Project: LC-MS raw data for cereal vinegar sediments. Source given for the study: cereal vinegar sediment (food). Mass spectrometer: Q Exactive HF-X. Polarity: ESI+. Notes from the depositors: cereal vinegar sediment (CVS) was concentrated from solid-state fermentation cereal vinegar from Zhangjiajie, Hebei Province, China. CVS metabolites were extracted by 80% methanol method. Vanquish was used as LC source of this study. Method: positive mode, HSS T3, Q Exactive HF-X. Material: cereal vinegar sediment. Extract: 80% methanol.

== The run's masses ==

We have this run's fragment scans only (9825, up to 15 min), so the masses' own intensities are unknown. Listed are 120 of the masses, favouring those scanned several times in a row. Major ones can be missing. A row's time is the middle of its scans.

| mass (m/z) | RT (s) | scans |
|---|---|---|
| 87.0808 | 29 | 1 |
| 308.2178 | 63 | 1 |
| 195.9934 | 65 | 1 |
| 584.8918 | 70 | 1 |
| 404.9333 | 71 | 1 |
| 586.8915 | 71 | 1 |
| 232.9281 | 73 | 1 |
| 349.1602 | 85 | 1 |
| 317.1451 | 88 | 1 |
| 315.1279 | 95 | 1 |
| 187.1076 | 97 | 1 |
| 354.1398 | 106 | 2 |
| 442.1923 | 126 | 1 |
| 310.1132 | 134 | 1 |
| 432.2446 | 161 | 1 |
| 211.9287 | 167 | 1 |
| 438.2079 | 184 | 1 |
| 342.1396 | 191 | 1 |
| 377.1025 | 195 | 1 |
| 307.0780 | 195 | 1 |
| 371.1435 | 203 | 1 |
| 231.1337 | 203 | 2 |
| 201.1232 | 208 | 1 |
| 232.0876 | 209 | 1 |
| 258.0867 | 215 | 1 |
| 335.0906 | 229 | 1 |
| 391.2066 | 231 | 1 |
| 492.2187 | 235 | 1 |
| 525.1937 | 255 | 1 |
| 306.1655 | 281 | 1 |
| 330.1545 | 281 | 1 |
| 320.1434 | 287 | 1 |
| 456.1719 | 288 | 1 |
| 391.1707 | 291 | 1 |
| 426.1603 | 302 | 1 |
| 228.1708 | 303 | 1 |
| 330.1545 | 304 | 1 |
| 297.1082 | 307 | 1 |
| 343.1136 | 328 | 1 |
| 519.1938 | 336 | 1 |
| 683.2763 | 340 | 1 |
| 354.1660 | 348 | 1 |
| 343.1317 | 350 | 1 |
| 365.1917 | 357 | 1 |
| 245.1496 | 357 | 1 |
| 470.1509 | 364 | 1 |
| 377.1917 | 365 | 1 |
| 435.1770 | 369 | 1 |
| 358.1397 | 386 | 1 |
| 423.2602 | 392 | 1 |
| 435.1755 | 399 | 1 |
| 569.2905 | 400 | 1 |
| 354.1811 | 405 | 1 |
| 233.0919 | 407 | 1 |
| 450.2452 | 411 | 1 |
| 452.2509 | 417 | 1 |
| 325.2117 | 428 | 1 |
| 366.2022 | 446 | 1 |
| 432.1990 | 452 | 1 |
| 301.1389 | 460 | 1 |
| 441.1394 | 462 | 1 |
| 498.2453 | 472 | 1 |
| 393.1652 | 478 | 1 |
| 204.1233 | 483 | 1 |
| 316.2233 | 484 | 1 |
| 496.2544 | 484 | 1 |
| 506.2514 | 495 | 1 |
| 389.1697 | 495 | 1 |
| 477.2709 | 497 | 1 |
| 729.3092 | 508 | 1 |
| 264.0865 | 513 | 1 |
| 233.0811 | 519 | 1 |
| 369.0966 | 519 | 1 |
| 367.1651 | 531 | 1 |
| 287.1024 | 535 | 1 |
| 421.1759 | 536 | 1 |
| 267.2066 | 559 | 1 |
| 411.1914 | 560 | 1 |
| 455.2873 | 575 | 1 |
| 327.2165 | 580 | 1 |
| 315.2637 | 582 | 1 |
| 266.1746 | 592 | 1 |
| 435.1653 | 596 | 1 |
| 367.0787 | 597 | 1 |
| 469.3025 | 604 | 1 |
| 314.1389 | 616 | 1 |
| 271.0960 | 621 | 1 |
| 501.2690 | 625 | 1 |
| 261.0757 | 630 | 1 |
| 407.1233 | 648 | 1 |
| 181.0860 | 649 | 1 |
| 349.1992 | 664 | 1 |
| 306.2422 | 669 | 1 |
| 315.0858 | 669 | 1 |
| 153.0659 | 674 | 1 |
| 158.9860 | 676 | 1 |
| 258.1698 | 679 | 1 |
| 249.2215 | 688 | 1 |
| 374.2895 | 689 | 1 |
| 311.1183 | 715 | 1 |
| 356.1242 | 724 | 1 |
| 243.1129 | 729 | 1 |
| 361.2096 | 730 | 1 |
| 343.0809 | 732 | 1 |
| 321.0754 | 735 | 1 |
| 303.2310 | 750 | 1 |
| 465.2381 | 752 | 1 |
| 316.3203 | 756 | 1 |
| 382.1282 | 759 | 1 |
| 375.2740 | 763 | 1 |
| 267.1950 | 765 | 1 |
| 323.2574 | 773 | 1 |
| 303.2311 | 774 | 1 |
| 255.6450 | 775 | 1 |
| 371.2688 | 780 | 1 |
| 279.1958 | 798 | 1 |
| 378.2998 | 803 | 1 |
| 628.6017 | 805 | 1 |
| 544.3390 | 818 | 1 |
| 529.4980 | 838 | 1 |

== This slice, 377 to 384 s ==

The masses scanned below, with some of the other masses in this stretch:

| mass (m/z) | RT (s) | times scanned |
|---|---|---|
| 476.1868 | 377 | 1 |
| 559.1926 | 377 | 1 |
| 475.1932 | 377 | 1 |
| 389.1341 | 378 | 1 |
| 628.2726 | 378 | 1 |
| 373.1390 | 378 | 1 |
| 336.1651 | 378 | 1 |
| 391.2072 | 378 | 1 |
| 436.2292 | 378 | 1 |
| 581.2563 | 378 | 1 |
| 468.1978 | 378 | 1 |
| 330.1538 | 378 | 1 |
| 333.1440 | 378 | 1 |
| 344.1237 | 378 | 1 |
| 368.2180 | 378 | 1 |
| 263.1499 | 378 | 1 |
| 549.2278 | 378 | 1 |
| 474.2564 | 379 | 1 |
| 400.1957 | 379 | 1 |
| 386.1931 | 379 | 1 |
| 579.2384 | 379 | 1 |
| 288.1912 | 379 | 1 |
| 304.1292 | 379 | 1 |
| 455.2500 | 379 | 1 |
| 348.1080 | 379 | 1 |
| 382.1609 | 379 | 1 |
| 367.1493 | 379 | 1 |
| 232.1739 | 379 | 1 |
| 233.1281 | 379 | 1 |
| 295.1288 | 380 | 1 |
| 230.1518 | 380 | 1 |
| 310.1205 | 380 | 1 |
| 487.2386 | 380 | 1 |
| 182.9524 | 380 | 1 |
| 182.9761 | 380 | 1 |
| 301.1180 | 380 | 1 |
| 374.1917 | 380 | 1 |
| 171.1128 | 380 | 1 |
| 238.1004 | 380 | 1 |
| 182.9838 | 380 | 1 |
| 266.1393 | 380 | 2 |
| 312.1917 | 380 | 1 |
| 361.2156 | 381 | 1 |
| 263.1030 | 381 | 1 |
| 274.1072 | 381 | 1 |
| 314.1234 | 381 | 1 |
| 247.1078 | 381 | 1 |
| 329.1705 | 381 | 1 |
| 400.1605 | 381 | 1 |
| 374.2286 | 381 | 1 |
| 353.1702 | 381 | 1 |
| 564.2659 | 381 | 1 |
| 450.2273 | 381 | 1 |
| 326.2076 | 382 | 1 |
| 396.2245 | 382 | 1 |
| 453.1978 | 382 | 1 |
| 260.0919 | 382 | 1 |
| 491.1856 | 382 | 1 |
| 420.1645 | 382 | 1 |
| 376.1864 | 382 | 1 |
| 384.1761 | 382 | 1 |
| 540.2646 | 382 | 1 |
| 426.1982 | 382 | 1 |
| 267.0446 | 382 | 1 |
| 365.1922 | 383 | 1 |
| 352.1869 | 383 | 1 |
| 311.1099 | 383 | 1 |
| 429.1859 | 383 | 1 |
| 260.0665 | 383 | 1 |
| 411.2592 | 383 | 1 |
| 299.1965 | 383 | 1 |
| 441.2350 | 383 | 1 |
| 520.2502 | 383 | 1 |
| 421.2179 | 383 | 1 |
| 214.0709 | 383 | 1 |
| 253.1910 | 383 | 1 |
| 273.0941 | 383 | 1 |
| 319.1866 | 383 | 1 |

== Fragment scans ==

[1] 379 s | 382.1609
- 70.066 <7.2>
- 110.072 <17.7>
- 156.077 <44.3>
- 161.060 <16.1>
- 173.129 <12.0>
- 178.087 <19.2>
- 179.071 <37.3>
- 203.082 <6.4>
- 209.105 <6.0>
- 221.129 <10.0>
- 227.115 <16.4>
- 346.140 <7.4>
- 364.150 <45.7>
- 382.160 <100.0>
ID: Mass differences fit 2 H2O to 346.140. By mass alone: 173.129 C8H17N2O2+, 156.077 C6H10N3O2+, 110.072 C5H8N3+, 70.066 C4H8N+.

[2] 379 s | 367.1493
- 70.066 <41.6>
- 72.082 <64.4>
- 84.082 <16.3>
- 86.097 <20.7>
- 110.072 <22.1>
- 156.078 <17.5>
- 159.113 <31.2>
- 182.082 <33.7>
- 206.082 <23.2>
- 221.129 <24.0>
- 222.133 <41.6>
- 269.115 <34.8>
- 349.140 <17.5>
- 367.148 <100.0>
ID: Mass differences fit H2O to 349.140. By mass alone: 156.078 C6H10N3O2+, 110.072 C5H8N3+, 86.097 C5H12N+, 84.082 C5H10N+, 72.082 C4H10N+, 70.066 C4H8N+.

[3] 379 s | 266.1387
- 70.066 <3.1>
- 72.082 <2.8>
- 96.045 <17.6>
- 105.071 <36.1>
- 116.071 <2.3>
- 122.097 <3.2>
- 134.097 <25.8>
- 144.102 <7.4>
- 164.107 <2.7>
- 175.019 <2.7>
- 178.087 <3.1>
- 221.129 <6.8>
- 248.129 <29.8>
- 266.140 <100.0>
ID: The ion is C14H20NO4+.
Assigned peaks:
  70.066 C4H8N+
  72.082 C4H10N+
  96.045 C5H6NO+
  105.071 C8H9+
  116.071 C5H10NO2+
  122.097 C8H12N+
  134.097 C9H12N+
  144.102 C7H14NO2+
  164.107 C10H14NO+
  178.087 C10H12NO2+ loss of C4H8O2
  248.129 C14H18NO3+ loss of H2O
  266.140 C14H20NO4+ (precursor)

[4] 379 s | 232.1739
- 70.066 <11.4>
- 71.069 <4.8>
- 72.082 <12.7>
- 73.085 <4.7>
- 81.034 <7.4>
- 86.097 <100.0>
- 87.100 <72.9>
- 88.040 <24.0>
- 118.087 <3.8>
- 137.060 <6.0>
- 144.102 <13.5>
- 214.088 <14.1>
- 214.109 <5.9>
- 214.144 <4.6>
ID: By mass alone: 86.097 C5H12N+, 72.082 C4H10N+, 70.066 C4H8N+.

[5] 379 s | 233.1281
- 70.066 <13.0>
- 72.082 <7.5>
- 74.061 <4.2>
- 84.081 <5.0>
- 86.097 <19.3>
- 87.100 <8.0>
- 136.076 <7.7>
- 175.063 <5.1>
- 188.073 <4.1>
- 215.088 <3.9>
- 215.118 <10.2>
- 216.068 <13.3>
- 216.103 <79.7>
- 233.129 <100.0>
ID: The ion is C13H17N2O2+.
Assigned peaks:
  70.066 C4H8N+
  72.082 C4H10N+
  74.061 C3H8NO+
  84.081 C5H10N+
  86.097 C5H12N+
  136.076 C8H10NO+ loss of C5H7NO
  215.118 C13H15N2O+ loss of H2O
  216.103 C13H14NO2+ loss of NH3
  233.129 C13H17N2O2+ (precursor)

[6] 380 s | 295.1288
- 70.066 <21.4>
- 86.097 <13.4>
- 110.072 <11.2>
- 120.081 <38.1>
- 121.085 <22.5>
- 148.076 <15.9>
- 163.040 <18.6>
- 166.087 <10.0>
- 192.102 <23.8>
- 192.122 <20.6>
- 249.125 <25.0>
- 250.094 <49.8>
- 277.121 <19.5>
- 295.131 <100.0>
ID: C14H19N2O5+; most likely C14H18N2O5 as [M+H]+. No structure assigned. Class: Carboxylic acids and derivatives.
Assigned peaks:
  70.066 C4H8N+
  86.097 C5H12N+
  120.081 C8H10N+
  148.076 C9H10NO+
  163.040 C9H7O3+
  166.087 C9H12NO2+
  192.102 C11H14NO2+
  249.125 C13H17N2O3+ loss of CH2O2
  295.131 C14H19N2O5+ (precursor)

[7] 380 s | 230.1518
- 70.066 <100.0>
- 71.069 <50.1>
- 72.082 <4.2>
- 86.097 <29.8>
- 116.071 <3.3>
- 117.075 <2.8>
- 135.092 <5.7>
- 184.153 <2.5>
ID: By mass alone: 86.097 C5H12N+, 70.066 C4H8N+.

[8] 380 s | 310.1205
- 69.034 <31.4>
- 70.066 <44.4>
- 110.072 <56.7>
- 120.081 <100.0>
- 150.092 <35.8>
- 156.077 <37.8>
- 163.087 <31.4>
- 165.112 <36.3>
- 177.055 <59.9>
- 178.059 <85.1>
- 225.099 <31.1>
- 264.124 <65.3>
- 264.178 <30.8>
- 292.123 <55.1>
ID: By mass alone: 156.077 C6H10N3O2+, 150.092 C9H12NO+, 120.081 C8H10N+, 110.072 C5H8N3+, 70.066 C4H8N+, 69.034 C4H5O+.

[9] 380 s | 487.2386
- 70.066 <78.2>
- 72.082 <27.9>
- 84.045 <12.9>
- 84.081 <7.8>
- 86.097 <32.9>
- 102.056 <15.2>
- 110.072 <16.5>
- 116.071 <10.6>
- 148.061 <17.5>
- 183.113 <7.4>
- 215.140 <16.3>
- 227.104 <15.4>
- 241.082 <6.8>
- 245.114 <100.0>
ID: C21H35N4O9+; most likely C21H34N4O9 as [M+H]+. No structure assigned. Class: Polypeptides.
Assigned peaks:
  70.066 C4H8N+
  72.082 C4H10N+
  84.045 C4H6NO+
  84.081 C5H10N+
  86.097 C5H12N+
  102.056 C4H8NO2+
  110.072 C5H8N3+
  116.071 C5H10NO2+
  148.061 C5H10NO4+
  183.113 C9H15N2O2+
  215.140 C10H19N2O3+
  227.104 C10H15N2O4+
  241.082 C10H13N2O5+
  245.114 C10H17N2O5+
Candidates for C21H34N4O9 [M+H]+, with the chance of each:
  CC(C)CC(N)C(=O)NC(CCC(=O)O)C(=O)N1CCCC1C(=O)NC(CCC(=O)O)C(=O)O (in silico) (0.07)
  CCC(C)C(N)C(=O)NC(CCC(=O)O)C(=O)N1CCCC1C(=O)NC(CCC(=O)O)C(=O)O (in silico) (0.05)
  something else (0.88)

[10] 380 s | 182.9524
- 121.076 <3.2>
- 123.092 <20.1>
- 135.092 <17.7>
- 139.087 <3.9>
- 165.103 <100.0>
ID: Unknown.

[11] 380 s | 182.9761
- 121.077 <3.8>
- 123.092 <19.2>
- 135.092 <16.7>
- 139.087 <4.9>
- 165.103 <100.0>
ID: No confident match or formula.

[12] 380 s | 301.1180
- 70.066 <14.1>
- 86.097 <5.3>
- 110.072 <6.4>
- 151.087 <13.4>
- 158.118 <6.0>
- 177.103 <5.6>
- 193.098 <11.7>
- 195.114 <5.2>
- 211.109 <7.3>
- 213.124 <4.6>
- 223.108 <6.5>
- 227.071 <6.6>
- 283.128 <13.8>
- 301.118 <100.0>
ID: By mass alone: 158.118 C8H16NO2+, 151.087 C8H11N2O+, 110.072 C5H8N3+, 86.097 C5H12N+, 70.066 C4H8N+.

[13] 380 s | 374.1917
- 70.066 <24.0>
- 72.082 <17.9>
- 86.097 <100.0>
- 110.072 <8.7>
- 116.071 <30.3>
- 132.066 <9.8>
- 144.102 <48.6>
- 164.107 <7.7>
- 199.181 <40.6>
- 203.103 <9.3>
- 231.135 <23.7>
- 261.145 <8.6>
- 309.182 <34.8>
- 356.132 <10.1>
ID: Best ion formula, uncertain: C16H28N3O7+.
Assigned peaks:
  70.066 C4H8N+
  72.082 C4H10N+
  86.097 C5H12N+
  110.072 C5H8N3+
  116.071 C5H10NO2+
  132.066 C5H10NO3+
  144.102 C7H14NO2+
  164.107 C10H14NO+
  199.181 C11H23N2O+
  203.103 C8H15N2O4+
  231.135 C10H19N2O4+
  261.145 C11H21N2O5+

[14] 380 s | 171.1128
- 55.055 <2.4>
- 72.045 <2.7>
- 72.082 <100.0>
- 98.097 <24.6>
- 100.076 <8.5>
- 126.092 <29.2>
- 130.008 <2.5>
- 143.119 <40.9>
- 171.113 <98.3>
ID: The ion is C8H15N2O2+. Class: Carboxylic acids and derivatives.
Assigned peaks:
  72.082 C4H10N+ loss of C4H5NO2
  98.097 C6H12N+ loss of C2H3NO2
  100.076 C5H10NO+ loss of C3H5NO
  126.092 C7H12NO+ loss of CH3NO
  143.119 C7H15N2O+ loss of CO
  171.113 C8H15N2O2+ (precursor)

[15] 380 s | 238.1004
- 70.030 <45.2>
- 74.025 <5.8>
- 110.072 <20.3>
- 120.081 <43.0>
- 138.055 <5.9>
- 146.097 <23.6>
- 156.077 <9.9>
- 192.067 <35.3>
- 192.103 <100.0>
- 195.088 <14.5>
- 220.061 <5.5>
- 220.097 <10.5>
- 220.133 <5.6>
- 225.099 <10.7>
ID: By mass alone: 146.097 C10H12N+, 120.081 C8H10N+, 110.072 C5H8N3+, 70.030 C3H4NO+.

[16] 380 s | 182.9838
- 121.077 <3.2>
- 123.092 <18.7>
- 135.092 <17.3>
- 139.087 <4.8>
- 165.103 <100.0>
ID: No annotation.

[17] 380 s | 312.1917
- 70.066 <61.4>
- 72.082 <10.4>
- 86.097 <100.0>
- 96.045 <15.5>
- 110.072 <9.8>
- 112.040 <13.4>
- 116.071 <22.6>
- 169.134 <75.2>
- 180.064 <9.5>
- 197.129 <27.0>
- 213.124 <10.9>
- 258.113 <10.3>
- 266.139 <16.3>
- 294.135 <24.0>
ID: C15H26N3O4+; most likely C15H25N3O4 as [M+H]+. No structure assigned.
Assigned peaks:
  70.066 C4H8N+
  72.082 C4H10N+
  86.097 C5H12N+
  96.045 C5H6NO+
  110.072 C5H8N3+
  112.040 C5H6NO2+
  116.071 C5H10NO2+
  169.134 C9H17N2O+
  197.129 C10H17N2O2+
  213.124 C10H17N2O3+ loss of C5H9NO
  266.139 C14H20NO4+ loss of CH6N2
Candidates for C15H25N3O4 [M+H]+, with the chance of each:
  Val-pro-pro, CC(C)C(N)C(=O)N1CCCC1C(=O)N1CCCC1C(=O)O (0.07)
  Pro-Val-Pro, CC(C)C(NC(=O)C1CCCN1)C(=O)N1CCCC1C(=O)O (0.05)
  something else (0.88)

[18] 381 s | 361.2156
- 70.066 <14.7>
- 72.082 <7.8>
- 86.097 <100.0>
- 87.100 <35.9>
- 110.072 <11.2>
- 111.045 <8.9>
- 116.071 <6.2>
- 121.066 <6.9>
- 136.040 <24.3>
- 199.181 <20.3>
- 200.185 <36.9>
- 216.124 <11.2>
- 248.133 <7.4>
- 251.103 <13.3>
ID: By mass alone: 121.066 C8H9O+, 116.071 C5H10NO2+, 111.045 C6H7O2+, 110.072 C5H8N3+, 86.097 C5H12N+, 72.082 C4H10N+, 70.066 C4H8N+.

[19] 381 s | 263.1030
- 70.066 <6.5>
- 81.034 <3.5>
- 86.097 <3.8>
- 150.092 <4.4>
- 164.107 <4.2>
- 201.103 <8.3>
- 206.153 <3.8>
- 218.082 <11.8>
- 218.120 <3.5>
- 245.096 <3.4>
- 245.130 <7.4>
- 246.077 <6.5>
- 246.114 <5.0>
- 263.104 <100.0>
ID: Best ion formula, uncertain: C13H15N2O4+.
Assigned peaks:
  70.066 C4H8N+
  81.034 C5H5O+
  150.092 C9H12NO+
  164.107 C10H14NO+ loss of C3HNO3
  201.103 C12H13N2O+ loss of CH2O3
  218.082 C12H12NO3+ loss of CH3NO
  246.077 C13H12NO4+ loss of NH3
  263.104 C13H15N2O4+ (precursor)

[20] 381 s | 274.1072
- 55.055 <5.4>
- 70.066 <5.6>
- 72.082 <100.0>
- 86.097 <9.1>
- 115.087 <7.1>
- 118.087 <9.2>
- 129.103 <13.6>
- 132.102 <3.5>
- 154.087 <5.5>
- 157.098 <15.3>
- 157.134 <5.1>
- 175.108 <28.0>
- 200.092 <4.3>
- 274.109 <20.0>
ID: Best ion formula, uncertain: C15H16NO4+. Another ion of the same compound would help confirm this.
Assigned peaks:
  55.055 C4H7+
  70.066 C4H8N+
  72.082 C4H10N+
  154.087 C8H12NO2+
  274.109 C15H16NO4+ (precursor)

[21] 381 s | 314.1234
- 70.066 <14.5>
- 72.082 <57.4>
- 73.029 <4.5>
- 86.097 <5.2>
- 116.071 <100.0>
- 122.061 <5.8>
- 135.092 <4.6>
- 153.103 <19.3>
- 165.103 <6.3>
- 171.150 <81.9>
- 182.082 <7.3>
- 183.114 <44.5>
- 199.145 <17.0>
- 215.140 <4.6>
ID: Best ion formula, uncertain: C14H20NO7+. A better scan would help confirm this.
Assigned peaks:
  70.066 C4H8N+
  72.082 C4H10N+
  73.029 C3H5O2+
  86.097 C5H12N+
  116.071 C5H10NO2+
  122.061 C7H8NO+
  182.082 C9H12NO3+

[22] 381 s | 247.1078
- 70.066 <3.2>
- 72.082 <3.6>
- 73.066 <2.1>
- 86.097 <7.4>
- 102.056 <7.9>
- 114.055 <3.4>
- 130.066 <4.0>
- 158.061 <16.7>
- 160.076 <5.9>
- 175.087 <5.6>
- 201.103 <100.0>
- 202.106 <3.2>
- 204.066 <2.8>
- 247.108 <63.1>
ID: C13H15N2O3+; most likely C13H14N2O3 as [M+H]+. No structure assigned. Class: Carboxylic acids and derivatives.
Assigned peaks:
  102.056 C4H8NO2+
  130.066 C9H8N+
  158.061 C10H8NO+ loss of C3H7NO2
  160.076 C10H10NO+ loss of C3H5NO2
  175.087 C10H11N2O+ loss of C3H4O2
  201.103 C12H13N2O+ loss of CH2O2
  247.108 C13H15N2O3+ (precursor)

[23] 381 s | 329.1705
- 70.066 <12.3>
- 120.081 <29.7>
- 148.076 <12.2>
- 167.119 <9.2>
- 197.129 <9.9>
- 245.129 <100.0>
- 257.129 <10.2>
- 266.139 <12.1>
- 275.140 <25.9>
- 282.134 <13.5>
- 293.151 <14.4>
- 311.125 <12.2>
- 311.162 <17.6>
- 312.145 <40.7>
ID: The ion is C15H25N2O6+.
Assigned peaks:
  70.066 C4H8N+
  120.081 C8H10N+
  148.076 C9H10NO+
  167.119 C9H15N2O+
  197.129 C10H17N2O2+
  245.129 C14H17N2O2+
  257.129 C15H17N2O2+
  266.139 C14H20NO4+ loss of CH5NO2
  275.140 C15H19N2O3+ loss of 3 H2O
  282.134 C14H20NO5+ loss of CH5NO
  293.151 C15H21N2O4+ loss of 2 H2O
  311.162 C15H23N2O5+ loss of H2O
  312.145 C15H22NO6+ loss of NH3

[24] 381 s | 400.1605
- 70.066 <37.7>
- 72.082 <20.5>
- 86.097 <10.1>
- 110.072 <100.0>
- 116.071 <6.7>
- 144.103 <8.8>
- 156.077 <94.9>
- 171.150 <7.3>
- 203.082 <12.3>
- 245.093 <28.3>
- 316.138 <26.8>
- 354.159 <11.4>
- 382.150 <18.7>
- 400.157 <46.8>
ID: By mass alone: 171.150 C9H19N2O+, 156.077 C6H10N3O2+, 144.103 C7H14NO2+, 116.071 C5H10NO2+, 110.072 C5H8N3+, 86.097 C5H12N+, 72.082 C4H10N+, 70.066 C4H8N+.

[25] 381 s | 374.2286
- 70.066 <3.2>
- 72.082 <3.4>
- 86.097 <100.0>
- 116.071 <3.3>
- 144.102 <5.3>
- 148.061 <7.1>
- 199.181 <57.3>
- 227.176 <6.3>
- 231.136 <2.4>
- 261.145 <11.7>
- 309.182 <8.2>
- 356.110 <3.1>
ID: Tentatively Ile-Ile-Glu, CCC(C)C(N)C(=O)NC(C(=O)NC(CCC(=O)O)C(=O)O)C(C)CC or a related isomer (C17H31N3O6, [M+H]+).
Assigned peaks:
  86.097 C5H12N+
  144.102 C7H14NO2+
  148.061 C5H10NO4+
  199.181 C11H23N2O+
  227.176 C12H23N2O2+
  261.145 C11H21N2O5+
  309.182 C16H25N2O4+
Candidates for C17H31N3O6 [M+H]+, with the chance of each:
  Ile-Ile-Glu, CCC(C)C(N)C(=O)NC(C(=O)NC(CCC(=O)O)C(=O)O)C(C)CC (0.16)
  Leu-Leu-Glu, CC(C)CC(N)C(=O)NC(CC(C)C)C(=O)NC(CCC(=O)O)C(=O)O (0.10)
  Ile-Leu-Glu, CCC(C)C(N)C(=O)NC(CC(C)C)C(=O)NC(CCC(=O)O)C(=O)O (0.07)
  Leu-Ile-Glu, CCC(C)C(NC(=O)C(N)CC(C)C)C(=O)NC(CCC(=O)O)C(=O)O (0.05)
  something else (0.62)

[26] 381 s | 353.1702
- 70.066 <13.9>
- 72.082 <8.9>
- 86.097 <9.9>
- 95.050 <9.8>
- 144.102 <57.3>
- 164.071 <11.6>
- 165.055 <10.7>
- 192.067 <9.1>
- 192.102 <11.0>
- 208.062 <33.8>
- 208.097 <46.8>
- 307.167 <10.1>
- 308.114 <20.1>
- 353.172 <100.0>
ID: C17H25N2O6+; most likely C17H24N2O6 as [M+H]+. No structure assigned.
Assigned peaks:
  70.066 C4H8N+
  72.082 C4H10N+
  86.097 C5H12N+
  95.050 C6H7O+
  144.102 C7H14NO2+
  164.071 C9H10NO2+
  165.055 C9H9O3+
  192.067 C10H10NO3+
  192.102 C11H14NO2+
  208.062 C10H10NO4+
  208.097 C11H14NO3+
  307.167 C16H23N2O4+ loss of CH2O2
  308.114 C15H18NO6+ loss of C2H7N
  353.172 C17H25N2O6+ (precursor)

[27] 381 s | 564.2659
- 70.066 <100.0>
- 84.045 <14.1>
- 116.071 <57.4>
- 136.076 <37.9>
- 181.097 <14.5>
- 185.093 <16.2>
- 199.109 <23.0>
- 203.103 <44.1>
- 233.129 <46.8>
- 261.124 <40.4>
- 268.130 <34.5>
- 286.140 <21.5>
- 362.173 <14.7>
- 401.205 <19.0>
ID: C26H38N5O9+; most likely C26H37N5O9 as [M+H]+. No structure assigned. Class: Polypeptides.
Assigned peaks:
  70.066 C4H8N+
  84.045 C4H6NO+
  116.071 C5H10NO2+
  136.076 C8H10NO+
  181.097 C9H13N2O2+
  185.093 C8H13N2O3+
  199.109 C9H15N2O3+
  203.103 C8H15N2O4+
  233.129 C13H17N2O2+
  261.124 C14H17N2O3+
  268.130 C12H18N3O4+
  286.140 C12H20N3O5+
  362.173 C18H24N3O5+
  401.205 C17H29N4O7+
Candidates for C26H37N5O9 [M+H]+, with the chance of each:
  CC(O)C(NC(=O)C1CCCN1C(=O)C(N)Cc1ccc(O)cc1)C(=O)NC(CO)C(=O)N1CCCC1C(=O)O (in silico) (0.10)
  something else (0.90)

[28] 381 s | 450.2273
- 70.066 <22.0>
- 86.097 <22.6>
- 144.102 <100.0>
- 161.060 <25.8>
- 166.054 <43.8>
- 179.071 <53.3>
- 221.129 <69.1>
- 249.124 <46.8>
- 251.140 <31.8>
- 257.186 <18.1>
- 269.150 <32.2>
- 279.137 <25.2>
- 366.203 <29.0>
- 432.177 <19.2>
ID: By mass alone: 144.102 C7H14NO2+, 86.097 C5H12N+, 70.066 C4H8N+.

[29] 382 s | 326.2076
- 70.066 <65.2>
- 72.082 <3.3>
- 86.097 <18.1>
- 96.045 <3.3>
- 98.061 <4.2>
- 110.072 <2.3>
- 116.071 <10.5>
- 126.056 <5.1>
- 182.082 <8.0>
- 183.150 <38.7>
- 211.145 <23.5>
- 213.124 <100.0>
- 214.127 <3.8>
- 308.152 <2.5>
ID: Tentatively Ile-Pro-Pro, CCC(C)C(N)C(=O)N1CCCC1C(=O)N1CCCC1C(=O)O or a related isomer (C16H27N3O4, [M+H]+). Class: Polypeptides.
Assigned peaks:
  70.066 C4H8N+
  86.097 C5H12N+
  98.061 C5H8NO+
  116.071 C5H10NO2+
  126.056 C6H8NO2+
  182.082 C9H12NO3+
  183.150 C10H19N2O+
  211.145 C11H19N2O2+
  213.124 C10H17N2O3+

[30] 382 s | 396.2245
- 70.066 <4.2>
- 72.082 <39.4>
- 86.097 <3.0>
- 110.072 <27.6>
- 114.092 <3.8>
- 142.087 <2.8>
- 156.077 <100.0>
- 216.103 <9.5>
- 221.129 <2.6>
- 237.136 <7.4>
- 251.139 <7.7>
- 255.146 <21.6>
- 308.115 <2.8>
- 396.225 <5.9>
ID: C18H30N5O5+; most likely C18H29N5O5 as [M+H]+. No structure assigned.
Assigned peaks:
  70.066 C4H8N+
  72.082 C4H10N+
  110.072 C5H8N3+
  156.077 C6H10N3O2+
  216.103 C13H14NO2+
  237.136 C11H17N4O2+
  251.139 C13H19N2O3+
  255.146 C11H19N4O3+
  396.225 C18H30N5O5+ (precursor)

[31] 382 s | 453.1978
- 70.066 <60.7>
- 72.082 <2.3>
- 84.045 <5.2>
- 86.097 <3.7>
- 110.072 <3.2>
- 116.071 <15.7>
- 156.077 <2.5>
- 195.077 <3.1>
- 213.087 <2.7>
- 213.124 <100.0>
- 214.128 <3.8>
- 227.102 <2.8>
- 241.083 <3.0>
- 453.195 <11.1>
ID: The ion is C20H29N4O8+. Class: Polypeptides.
Assigned peaks:
  70.066 C4H8N+
  84.045 C4H6NO+
  116.071 C5H10NO2+
  213.124 C10H17N2O3+
  453.195 C20H29N4O8+ (precursor)

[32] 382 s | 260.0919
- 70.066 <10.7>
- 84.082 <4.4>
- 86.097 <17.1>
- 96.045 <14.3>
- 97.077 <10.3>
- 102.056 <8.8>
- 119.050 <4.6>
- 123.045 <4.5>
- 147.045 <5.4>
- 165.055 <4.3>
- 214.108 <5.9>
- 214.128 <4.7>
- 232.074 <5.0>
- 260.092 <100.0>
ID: Best ion formula, uncertain: C14H14NO4+.

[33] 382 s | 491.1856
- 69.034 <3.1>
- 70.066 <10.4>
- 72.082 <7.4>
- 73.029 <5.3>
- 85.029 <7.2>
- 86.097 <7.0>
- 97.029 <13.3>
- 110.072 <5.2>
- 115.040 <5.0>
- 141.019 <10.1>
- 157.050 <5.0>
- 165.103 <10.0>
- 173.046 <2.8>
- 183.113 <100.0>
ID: By mass alone: 165.103 C9H13N2O+, 115.040 C5H7O3+, 110.072 C5H8N3+, 97.029 C5H5O2+, 86.097 C5H12N+, 85.029 C4H5O2+, 73.029 C3H5O2+, 72.082 C4H10N+, 70.066 C4H8N+. Candidate ion formulas, none certain: C20H31N2O12+ 0.21.

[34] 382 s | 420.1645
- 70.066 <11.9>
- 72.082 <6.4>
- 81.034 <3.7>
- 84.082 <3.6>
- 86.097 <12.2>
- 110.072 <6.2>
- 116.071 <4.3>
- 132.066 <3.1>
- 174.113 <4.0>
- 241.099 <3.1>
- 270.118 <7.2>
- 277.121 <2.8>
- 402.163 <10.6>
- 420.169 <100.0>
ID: By mass alone: 132.066 C5H10NO3+, 116.071 C5H10NO2+, 110.072 C5H8N3+, 86.097 C5H12N+, 84.082 C5H10N+, 81.034 C5H5O+, 72.082 C4H10N+, 70.066 C4H8N+.

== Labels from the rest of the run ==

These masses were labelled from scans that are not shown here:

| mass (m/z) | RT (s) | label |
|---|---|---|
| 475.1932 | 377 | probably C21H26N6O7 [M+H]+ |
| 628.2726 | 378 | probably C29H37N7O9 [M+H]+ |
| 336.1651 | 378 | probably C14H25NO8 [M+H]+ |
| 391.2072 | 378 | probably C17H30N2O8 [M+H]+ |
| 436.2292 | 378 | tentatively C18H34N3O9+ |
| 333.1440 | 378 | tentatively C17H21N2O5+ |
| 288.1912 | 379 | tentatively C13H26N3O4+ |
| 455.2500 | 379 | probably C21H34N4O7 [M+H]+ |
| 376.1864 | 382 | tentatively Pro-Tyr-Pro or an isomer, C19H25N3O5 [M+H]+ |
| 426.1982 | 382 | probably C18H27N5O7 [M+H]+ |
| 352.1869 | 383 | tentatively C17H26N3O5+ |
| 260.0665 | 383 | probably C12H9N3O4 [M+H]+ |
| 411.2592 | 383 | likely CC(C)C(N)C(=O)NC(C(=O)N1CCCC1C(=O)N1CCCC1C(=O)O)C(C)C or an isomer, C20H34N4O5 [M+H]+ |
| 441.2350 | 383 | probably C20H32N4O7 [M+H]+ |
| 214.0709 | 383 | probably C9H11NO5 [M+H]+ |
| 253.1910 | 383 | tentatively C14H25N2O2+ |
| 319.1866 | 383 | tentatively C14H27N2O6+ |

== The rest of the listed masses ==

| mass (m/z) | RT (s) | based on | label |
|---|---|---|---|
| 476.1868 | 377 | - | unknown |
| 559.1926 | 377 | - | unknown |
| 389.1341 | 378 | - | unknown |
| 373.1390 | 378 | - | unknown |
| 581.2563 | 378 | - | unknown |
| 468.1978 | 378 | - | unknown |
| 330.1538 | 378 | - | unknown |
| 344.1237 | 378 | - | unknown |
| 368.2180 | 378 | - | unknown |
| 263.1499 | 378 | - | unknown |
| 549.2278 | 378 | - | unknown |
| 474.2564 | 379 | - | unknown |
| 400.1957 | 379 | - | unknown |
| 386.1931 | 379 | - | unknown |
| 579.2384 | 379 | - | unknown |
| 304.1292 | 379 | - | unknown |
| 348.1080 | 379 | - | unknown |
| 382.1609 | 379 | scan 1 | unknown |
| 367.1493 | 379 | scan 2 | unknown |
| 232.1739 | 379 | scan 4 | unknown |
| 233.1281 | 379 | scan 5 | C13H17N2O2+ |
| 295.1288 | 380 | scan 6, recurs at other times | probably C14H18N2O5 [M+H]+ (perhaps background, or a peak's tail) |
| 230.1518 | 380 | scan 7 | unknown |
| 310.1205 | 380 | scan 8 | unknown |
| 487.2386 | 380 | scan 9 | probably C21H34N4O9 [M+H]+ |
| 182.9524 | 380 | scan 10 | unknown |
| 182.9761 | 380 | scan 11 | unknown |
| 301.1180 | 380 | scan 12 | unknown |
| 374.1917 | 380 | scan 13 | tentatively C16H28N3O7+ |
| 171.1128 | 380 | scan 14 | C8H15N2O2+ |
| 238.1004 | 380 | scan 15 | unknown |
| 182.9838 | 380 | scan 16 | unknown |
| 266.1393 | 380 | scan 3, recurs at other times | C14H20NO4+ (perhaps background, or a peak's tail) |
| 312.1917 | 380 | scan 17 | probably C15H25N3O4 [M+H]+ |
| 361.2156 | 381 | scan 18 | unknown |
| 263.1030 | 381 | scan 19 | tentatively C13H15N2O4+ |
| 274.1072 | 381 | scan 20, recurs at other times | tentatively C15H16NO4+ (perhaps background, or a peak's tail) |
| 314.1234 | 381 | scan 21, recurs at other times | tentatively C14H20NO7+ (perhaps background, or a peak's tail) |
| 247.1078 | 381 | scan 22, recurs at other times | probably C13H14N2O3 [M+H]+ (perhaps background, or a peak's tail) |
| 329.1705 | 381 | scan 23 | C15H25N2O6+ |
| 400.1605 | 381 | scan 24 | unknown |
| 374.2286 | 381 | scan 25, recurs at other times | tentatively Ile-Ile-Glu or an isomer, C17H31N3O6 [M+H]+ (perhaps background, or a peak's tail) |
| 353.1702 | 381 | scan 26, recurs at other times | probably C17H24N2O6 [M+H]+ (perhaps background, or a peak's tail) |
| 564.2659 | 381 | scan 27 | probably C26H37N5O9 [M+H]+ |
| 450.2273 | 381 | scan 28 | unknown |
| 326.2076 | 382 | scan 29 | tentatively Ile-Pro-Pro or an isomer, C16H27N3O4 [M+H]+ |
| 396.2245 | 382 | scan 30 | probably C18H29N5O5 [M+H]+ |
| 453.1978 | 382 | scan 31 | C20H29N4O8+ |
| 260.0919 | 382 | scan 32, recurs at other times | tentatively C14H14NO4+ (perhaps background, or a peak's tail) |
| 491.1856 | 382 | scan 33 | unknown |
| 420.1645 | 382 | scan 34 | unknown |
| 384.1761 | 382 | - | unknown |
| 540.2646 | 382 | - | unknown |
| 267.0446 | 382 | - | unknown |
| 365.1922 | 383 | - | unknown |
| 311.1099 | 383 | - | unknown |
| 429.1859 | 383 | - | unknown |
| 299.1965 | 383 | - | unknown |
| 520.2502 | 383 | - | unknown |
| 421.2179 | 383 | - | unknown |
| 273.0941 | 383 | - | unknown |